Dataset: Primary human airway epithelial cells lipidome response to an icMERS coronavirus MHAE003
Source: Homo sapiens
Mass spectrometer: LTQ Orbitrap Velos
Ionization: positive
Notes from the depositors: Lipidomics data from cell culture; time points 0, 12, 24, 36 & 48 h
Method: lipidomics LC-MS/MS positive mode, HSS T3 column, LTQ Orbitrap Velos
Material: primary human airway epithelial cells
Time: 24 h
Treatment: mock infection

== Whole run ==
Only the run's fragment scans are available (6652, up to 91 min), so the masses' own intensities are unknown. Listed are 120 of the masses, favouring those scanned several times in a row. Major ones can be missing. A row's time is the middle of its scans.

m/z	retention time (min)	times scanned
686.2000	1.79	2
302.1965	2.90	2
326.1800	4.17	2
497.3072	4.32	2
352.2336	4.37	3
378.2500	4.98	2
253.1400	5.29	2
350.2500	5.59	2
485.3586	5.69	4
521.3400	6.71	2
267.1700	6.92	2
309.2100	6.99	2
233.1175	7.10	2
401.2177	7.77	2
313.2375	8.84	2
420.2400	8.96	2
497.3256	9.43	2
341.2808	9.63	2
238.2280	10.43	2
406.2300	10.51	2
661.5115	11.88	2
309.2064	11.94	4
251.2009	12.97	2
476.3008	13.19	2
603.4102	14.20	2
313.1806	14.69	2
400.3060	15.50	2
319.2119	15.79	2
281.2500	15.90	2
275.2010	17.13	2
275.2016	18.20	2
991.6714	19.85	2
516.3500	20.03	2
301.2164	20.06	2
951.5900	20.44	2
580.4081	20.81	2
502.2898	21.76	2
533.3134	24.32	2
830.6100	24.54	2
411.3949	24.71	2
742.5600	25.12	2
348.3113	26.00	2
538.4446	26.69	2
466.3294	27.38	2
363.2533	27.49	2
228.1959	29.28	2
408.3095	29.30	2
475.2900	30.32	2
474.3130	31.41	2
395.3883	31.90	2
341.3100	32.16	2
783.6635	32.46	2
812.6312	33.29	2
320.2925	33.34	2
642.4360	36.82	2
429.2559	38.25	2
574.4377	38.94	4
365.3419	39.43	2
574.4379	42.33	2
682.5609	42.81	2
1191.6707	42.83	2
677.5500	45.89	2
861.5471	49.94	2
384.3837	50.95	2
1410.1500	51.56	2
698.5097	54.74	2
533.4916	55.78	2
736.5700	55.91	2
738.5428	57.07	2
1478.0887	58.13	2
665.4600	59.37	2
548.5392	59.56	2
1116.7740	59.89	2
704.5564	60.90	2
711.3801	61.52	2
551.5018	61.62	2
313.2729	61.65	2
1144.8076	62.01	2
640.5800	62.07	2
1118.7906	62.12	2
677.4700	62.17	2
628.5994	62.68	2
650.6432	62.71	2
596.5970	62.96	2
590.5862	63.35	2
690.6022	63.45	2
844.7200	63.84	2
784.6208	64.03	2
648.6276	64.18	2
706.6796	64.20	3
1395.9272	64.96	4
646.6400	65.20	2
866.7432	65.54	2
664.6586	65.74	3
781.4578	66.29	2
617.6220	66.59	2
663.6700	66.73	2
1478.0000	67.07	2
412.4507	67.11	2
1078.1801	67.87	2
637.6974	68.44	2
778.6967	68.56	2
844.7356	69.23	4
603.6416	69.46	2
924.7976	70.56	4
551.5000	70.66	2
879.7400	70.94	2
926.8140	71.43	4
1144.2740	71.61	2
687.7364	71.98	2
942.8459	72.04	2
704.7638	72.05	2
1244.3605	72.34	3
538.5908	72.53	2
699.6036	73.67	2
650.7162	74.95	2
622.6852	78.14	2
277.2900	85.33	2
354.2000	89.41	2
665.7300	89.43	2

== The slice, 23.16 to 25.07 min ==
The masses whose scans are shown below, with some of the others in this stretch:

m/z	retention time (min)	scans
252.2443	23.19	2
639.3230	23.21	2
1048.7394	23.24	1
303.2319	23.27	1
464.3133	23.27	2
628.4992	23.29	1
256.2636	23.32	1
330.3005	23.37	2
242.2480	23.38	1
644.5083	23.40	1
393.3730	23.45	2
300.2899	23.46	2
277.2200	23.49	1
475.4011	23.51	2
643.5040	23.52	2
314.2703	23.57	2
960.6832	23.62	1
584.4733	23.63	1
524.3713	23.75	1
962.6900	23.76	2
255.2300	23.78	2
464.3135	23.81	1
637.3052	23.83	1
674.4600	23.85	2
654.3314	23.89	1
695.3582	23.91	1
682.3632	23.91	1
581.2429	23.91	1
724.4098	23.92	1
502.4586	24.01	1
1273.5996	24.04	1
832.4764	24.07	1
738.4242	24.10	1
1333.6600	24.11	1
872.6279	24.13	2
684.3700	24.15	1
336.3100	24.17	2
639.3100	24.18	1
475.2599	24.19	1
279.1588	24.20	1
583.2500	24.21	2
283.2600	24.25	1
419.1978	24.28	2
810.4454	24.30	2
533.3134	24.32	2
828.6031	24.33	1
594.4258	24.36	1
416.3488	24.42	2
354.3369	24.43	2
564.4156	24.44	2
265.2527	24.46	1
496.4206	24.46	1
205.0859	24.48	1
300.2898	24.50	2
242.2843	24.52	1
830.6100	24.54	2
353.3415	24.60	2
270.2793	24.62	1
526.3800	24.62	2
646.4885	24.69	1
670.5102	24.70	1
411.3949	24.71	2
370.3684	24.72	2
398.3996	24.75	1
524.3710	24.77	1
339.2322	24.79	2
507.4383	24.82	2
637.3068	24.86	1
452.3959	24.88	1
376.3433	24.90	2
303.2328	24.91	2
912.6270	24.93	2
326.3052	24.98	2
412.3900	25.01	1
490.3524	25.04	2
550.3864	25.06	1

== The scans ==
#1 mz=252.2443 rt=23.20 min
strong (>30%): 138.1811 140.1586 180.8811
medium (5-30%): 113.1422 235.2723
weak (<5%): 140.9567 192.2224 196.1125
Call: Ion formula C15H30N3+; adduct and structure open. This scan alone may not settle the call. Some main peaks are unassigned, so the spectrum may be mixed.

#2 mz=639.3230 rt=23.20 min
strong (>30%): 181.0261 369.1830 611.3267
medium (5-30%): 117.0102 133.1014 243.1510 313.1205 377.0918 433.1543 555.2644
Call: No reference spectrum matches. No confident formula. Neutral losses: CO to 611.3267. Fragments with one fitting formula: 133.1014 C10H13+.

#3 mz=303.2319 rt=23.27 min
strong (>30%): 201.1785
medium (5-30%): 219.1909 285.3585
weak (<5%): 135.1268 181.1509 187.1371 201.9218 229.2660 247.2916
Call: Ion formula C20H31O2+; adduct and structure open. This scan alone may not settle the call. Some main peaks are unassigned, so the spectrum may be mixed.

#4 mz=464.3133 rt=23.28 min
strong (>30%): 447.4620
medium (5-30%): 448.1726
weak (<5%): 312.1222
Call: Ion formula C23H47NO6P+; adduct and structure open. This scan alone may not settle the call. Some main peaks are unassigned, so the spectrum may be mixed.

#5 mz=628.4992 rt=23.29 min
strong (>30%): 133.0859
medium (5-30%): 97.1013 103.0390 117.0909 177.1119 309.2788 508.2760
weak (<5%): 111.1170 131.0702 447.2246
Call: [M+NH4]+ of C32H66O10; a weak lead is CCCCCCCCCCCCCCOCCOCCOCCOCCOCCOCCOCCOCCOCCO or something close to it. Confidence 0.50. Class: Organooxygen compounds.

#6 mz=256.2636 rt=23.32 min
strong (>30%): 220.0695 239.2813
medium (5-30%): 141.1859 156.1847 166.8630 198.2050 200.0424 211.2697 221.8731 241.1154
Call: Ion formula probably C16H34NO+. Some main peaks are unassigned, so the spectrum may be mixed.

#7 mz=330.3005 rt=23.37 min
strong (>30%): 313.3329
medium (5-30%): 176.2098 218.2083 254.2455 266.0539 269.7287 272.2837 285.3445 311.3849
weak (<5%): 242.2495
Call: Ion formula probably C19H40NO3+. Some main peaks are unassigned, so the spectrum may be mixed.

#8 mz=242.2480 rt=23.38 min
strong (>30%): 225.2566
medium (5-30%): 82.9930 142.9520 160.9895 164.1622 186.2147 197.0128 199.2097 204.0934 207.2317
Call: Ion formula probably C15H32NO+. This scan alone may not settle the call. Some main peaks are unassigned, so the spectrum may be mixed.

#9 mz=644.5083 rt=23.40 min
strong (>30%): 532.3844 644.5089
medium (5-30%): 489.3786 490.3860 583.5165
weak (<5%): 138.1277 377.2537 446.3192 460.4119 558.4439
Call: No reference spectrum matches. Formula candidates: C36H70NO8+ 0.48. Fragments with one fitting formula: 138.1277 C9H16N+.

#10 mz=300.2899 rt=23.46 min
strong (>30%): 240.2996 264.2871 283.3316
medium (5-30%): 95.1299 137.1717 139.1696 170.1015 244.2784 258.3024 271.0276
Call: Ion formula C18H38NO2+; adduct and structure open.

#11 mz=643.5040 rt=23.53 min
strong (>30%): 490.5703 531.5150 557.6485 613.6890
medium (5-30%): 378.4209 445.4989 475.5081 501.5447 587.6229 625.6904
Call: Reads as inorganic or metal-containing ion. This scan alone may not settle the call. Confidence 0.77.

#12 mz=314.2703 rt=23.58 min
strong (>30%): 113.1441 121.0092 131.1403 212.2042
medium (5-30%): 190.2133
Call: Ion formula probably C18H36NO3+. This scan alone may not settle the call. Some main peaks are unassigned, so the spectrum may be mixed.

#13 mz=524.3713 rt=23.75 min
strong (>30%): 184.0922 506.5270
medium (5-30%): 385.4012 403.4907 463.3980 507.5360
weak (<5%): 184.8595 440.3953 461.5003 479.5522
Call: Ion formula probably C26H55NO7P+. This scan alone may not settle the call. Some main peaks are unassigned, so the spectrum may be mixed.

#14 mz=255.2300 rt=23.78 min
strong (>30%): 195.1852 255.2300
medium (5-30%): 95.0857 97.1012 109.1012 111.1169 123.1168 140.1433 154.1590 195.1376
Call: Ion C16H31O2+, likely [M+H]+ of C16H30O2; structure open.

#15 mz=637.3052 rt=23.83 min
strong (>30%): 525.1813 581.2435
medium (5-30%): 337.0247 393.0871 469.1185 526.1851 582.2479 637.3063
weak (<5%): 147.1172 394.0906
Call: Ion formula probably C33H51O8P2+. Confidence 0.58.

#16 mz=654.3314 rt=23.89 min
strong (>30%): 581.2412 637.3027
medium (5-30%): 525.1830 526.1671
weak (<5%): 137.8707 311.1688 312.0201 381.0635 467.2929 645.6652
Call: Ion formula probably C33H54NO8P2+. Confidence 0.58.
Structure candidates for C33H50O8P2 [M+NH4]+, most likely first: CC(C)(C)c1ccc(OP2(=O)OCC3(CO2)COP(=O)(Oc2ccc(C(C)(C)C)cc2C(C)(C)C)OC3)c(C(C)(C)C)c1: 33%; not listed: 67%

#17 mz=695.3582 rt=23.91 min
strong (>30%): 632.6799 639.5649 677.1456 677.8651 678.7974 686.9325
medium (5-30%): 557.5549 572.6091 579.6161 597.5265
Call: Ion formula probably C35H57N2O8P2+. This ion alone may not settle the call. Some main peaks are unassigned, so the spectrum may be mixed.

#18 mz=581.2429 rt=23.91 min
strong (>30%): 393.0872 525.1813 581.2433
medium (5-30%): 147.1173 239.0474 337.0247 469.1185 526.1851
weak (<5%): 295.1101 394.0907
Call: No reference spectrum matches. No confident formula. Neutral losses: C4H8 to 525.1813. Fragments with one fitting formula: 147.1173 C11H15+.

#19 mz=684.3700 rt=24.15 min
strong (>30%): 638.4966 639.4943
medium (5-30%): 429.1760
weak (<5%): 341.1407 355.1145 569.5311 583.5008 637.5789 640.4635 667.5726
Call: Reads as siloxane background ion. This scan alone may not settle the call. Confidence 0.93.

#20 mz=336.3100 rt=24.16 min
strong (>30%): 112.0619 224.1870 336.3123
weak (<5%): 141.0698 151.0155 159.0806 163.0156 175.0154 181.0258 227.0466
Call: [M+H]+ of C19H37N5; best candidate, uncertain: CC(C)(C)CC(C)(C)Nc1ncnc(NC(C)(C)CC(C)(C)C)n1. Confidence 0.66. Class: Triazines.
Structure candidates for C19H37N5 [M+H]+, most likely first: CC(C)(C)CC(C)(C)Nc1ncnc(NC(C)(C)CC(C)(C)C)n1: 66%; 2-N,4-N-bis(2-ethylhexyl)-1,3,5-triazine-2,4-diamine, CCCCC(CC)CNc1ncnc(NCC(CC)CCCC)n1: 6%; CCC(C)(C)C(C)(C)Nc1ncnc(NC(C)(C)C(C)(C)CC)n1: 5%; not listed: 23%

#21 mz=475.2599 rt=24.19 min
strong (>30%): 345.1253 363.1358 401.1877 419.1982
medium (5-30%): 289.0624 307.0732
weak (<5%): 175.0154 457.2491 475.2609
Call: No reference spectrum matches. Formula candidates: C27H40O5P+ 0.47; C29H35N2O4+ 0.21. Neutral losses: C4H8 to 419.1982.

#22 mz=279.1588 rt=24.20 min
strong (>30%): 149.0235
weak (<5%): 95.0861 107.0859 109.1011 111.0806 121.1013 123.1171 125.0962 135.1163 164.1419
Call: [M+H]+ of C16H22O4; a weak lead is Dibutyl phthalate, CCCCOC(=O)c1ccccc1C(=O)OCCCC or something close to it. Confidence 0.52. Class: Benzene and substituted derivatives.

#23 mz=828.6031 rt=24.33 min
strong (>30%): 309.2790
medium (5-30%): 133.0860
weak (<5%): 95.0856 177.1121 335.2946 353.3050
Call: [M+NH4]+ of C42H82O14; a weak lead is CCCCCCCCC=CCCCCCCCC(=O)OCCOCCOCCOCCOCCOCCOCCOCCOCCOCCOCCOCCO or something close to it. Confidence 0.58.

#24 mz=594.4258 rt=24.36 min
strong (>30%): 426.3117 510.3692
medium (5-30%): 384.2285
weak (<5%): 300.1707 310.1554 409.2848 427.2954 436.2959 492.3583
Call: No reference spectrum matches. Formula candidates: C34H61NO5P+ 0.18.

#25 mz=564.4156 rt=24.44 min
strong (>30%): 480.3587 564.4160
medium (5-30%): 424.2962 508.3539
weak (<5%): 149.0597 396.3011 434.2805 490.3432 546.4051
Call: Ion formula probably C35H54N3O3+. Confidence 0.52.

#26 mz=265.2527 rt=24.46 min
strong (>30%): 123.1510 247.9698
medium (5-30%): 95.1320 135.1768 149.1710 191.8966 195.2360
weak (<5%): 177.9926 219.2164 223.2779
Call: Ion formula C18H33O+; adduct and structure open. This scan alone may not settle the call. Some main peaks are unassigned, so the spectrum may be mixed.

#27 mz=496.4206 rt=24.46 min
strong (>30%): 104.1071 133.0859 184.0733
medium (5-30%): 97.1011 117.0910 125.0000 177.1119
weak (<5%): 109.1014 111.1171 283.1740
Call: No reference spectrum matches. No confident formula. Fragments with one fitting formula: 104.1071 C5H14NO+, 97.1011 C7H13+. Often a marker: 104.1071 (choline); isomers are possible.

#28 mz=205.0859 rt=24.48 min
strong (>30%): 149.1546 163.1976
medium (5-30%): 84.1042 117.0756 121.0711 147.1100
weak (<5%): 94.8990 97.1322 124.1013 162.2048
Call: Ion formula C12H13O3+; adduct and structure open. This scan alone may not settle the call. Some main peaks are unassigned, so the spectrum may be mixed.

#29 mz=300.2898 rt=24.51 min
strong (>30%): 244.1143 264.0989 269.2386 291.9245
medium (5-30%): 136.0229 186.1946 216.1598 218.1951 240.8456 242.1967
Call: Ion formula C18H38NO2+; adduct and structure open. Some main peaks are unassigned, so the spectrum may be mixed.

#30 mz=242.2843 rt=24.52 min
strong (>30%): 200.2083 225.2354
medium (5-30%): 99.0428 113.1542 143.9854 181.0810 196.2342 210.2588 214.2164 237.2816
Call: Ion formula C16H36N+; adduct and structure open. Some main peaks are unassigned, so the spectrum may be mixed.

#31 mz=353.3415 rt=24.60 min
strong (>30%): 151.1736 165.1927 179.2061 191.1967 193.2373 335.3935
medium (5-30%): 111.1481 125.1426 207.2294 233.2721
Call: Ion formula C23H45O2+; adduct and structure open. This scan alone may not settle the call. Some main peaks are unassigned, so the spectrum may be mixed.

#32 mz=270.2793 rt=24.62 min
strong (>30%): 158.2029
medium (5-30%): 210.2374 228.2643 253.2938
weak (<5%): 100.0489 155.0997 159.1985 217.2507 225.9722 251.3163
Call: Ion formula probably C17H36NO+. This scan alone may not settle the call.

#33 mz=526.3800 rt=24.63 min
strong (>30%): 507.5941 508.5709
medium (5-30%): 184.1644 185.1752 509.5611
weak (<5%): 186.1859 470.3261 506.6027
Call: Ion formula probably C26H55NO7P+. What was isolated is the M+2 isotope of that ion.

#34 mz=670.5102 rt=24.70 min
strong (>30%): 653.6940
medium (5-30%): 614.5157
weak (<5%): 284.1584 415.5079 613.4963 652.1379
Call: Reads as inorganic or metal-containing ion. This scan alone may not settle the call. Confidence 0.78.

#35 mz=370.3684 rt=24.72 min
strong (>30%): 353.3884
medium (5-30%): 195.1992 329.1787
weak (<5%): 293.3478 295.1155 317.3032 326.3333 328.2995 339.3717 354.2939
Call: Ion formula probably C23H48NO2+. This scan alone may not settle the call. Some main peaks are unassigned, so the spectrum may be mixed.

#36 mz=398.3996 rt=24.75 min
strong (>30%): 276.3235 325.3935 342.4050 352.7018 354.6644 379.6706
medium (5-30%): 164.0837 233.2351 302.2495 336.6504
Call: Ion formula probably C25H52NO2+. This scan alone may not settle the call. Some main peaks are unassigned, so the spectrum may be mixed.

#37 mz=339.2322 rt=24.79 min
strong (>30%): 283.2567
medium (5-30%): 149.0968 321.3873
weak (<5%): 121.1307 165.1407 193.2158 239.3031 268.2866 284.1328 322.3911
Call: Ion formula C23H31O2+; adduct and structure open. This scan alone may not settle the call. Some main peaks are unassigned, so the spectrum may be mixed.

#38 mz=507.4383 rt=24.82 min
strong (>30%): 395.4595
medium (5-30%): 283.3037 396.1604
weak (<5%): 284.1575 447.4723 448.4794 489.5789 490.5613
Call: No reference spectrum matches. Formula candidates: C32H59O4+ 0.22.

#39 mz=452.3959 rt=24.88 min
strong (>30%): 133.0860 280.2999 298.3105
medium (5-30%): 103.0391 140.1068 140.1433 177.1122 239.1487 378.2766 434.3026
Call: Ion formula probably C24H54NO6+.

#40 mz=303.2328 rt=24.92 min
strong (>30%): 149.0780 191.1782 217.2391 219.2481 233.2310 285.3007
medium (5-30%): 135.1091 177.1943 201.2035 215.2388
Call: Ion formula C20H31O2+; adduct and structure open. This scan alone may not settle the call. Some main peaks are unassigned, so the spectrum may be mixed.

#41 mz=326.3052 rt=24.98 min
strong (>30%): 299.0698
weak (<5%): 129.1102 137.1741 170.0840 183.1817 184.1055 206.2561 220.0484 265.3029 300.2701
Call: Ion formula C20H40NO2+; adduct and structure open. Some main peaks are unassigned, so the spectrum may be mixed.

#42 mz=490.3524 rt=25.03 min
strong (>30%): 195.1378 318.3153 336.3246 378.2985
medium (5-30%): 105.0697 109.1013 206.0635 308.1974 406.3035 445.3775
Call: Ion formula probably C29H48NO5+. Confidence 0.64.

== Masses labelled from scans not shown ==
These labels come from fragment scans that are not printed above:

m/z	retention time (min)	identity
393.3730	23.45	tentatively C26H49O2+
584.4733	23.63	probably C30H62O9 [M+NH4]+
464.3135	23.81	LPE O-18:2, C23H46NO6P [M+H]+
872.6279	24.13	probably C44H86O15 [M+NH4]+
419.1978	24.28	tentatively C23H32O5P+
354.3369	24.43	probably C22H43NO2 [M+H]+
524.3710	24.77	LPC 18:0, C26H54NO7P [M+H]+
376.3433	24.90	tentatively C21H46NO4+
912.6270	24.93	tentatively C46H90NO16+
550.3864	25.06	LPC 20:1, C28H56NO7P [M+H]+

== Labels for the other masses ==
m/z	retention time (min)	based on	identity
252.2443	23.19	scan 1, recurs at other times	probably C15H30N3+ (the spectrum may be mixed) (perhaps background, or a peak's tail)
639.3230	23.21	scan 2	unknown
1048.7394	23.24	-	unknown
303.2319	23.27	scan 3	probably C20H31O2+ (the spectrum may be mixed)
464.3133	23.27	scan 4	probably C23H47NO6P+ (the spectrum may be mixed)
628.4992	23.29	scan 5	tentatively CCCCCCCCCCCCCCOCCOCCOCCOCCOCCOCCOCCOCCOCCO or an isomer, C32H66O10 [M+NH4]+, usually a lab contaminant
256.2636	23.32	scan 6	tentatively C16H34NO+ (the spectrum may be mixed)
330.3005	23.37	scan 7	tentatively C19H40NO3+ (the spectrum may be mixed)
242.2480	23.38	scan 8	tentatively C15H32NO+ (the spectrum may be mixed)
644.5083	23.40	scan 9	unknown
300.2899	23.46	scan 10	probably C18H38NO2+
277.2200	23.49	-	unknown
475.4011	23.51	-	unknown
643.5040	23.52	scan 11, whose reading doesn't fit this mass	unknown
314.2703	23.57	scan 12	tentatively C18H36NO3+ (the spectrum may be mixed)
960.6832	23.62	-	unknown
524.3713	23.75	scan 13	tentatively C26H55NO7P+ (the spectrum may be mixed)
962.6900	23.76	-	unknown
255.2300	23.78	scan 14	probably C16H30O2 [M+H]+
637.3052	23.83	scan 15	tentatively C33H51O8P2+
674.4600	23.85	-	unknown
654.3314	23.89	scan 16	tentatively C33H54NO8P2+
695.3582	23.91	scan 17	tentatively C35H57N2O8P2+ (the spectrum may be mixed)
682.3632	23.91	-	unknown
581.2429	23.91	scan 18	unknown
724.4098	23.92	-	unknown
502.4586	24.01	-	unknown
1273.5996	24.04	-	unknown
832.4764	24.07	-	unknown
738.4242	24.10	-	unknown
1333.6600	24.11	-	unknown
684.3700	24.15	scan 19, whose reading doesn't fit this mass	unknown
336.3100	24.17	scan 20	tentatively CC(C)(C)CC(C)(C)Nc1ncnc(NC(C)(C)CC(C)(C)C)n1, C19H37N5 [M+H]+, usually a lab contaminant
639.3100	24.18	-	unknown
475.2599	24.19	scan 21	unknown
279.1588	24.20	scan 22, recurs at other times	tentatively Dibutyl phthalate or an isomer, C16H22O4 [M+H]+, usually a lab contaminant (perhaps background, or a peak's tail)
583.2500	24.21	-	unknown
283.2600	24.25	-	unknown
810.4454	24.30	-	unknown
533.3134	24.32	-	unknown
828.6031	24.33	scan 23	tentatively CCCCCCCCC=CCCCCCCCC(=O)OCCOCCOCCOCCOCCOCCOCCOCCOCCOCCOCCOCCO or an isomer, C42H82O14 [M+NH4]+, usually a lab contaminant
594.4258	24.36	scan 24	unknown
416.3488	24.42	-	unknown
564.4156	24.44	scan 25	tentatively C35H54N3O3+
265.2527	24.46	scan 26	probably C18H33O+ (the spectrum may be mixed)
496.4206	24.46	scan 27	unknown
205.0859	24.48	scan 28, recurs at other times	probably C12H13O3+ (the spectrum may be mixed) (perhaps background, or a peak's tail)
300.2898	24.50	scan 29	probably C18H38NO2+ (the spectrum may be mixed)
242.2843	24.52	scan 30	probably C16H36N+ (the spectrum may be mixed)
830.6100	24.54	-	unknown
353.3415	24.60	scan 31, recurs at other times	probably C23H45O2+ (the spectrum may be mixed) (perhaps background, or a peak's tail)
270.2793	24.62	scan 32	tentatively C17H36NO+
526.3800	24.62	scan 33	perhaps an isotope peak of C26H55NO7P+
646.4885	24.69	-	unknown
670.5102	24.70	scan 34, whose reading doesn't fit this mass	unknown
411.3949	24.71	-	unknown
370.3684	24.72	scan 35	tentatively C23H48NO2+ (the spectrum may be mixed)
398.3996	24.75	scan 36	tentatively C25H52NO2+ (the spectrum may be mixed)
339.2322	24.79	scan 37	probably C23H31O2+ (the spectrum may be mixed)
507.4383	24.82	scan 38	unknown
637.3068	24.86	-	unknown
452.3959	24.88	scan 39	tentatively C24H54NO6+
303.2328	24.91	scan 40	probably C20H31O2+ (the spectrum may be mixed)
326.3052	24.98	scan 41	probably C20H40NO2+ (the spectrum may be mixed)
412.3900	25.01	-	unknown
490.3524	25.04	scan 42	tentatively C29H48NO5+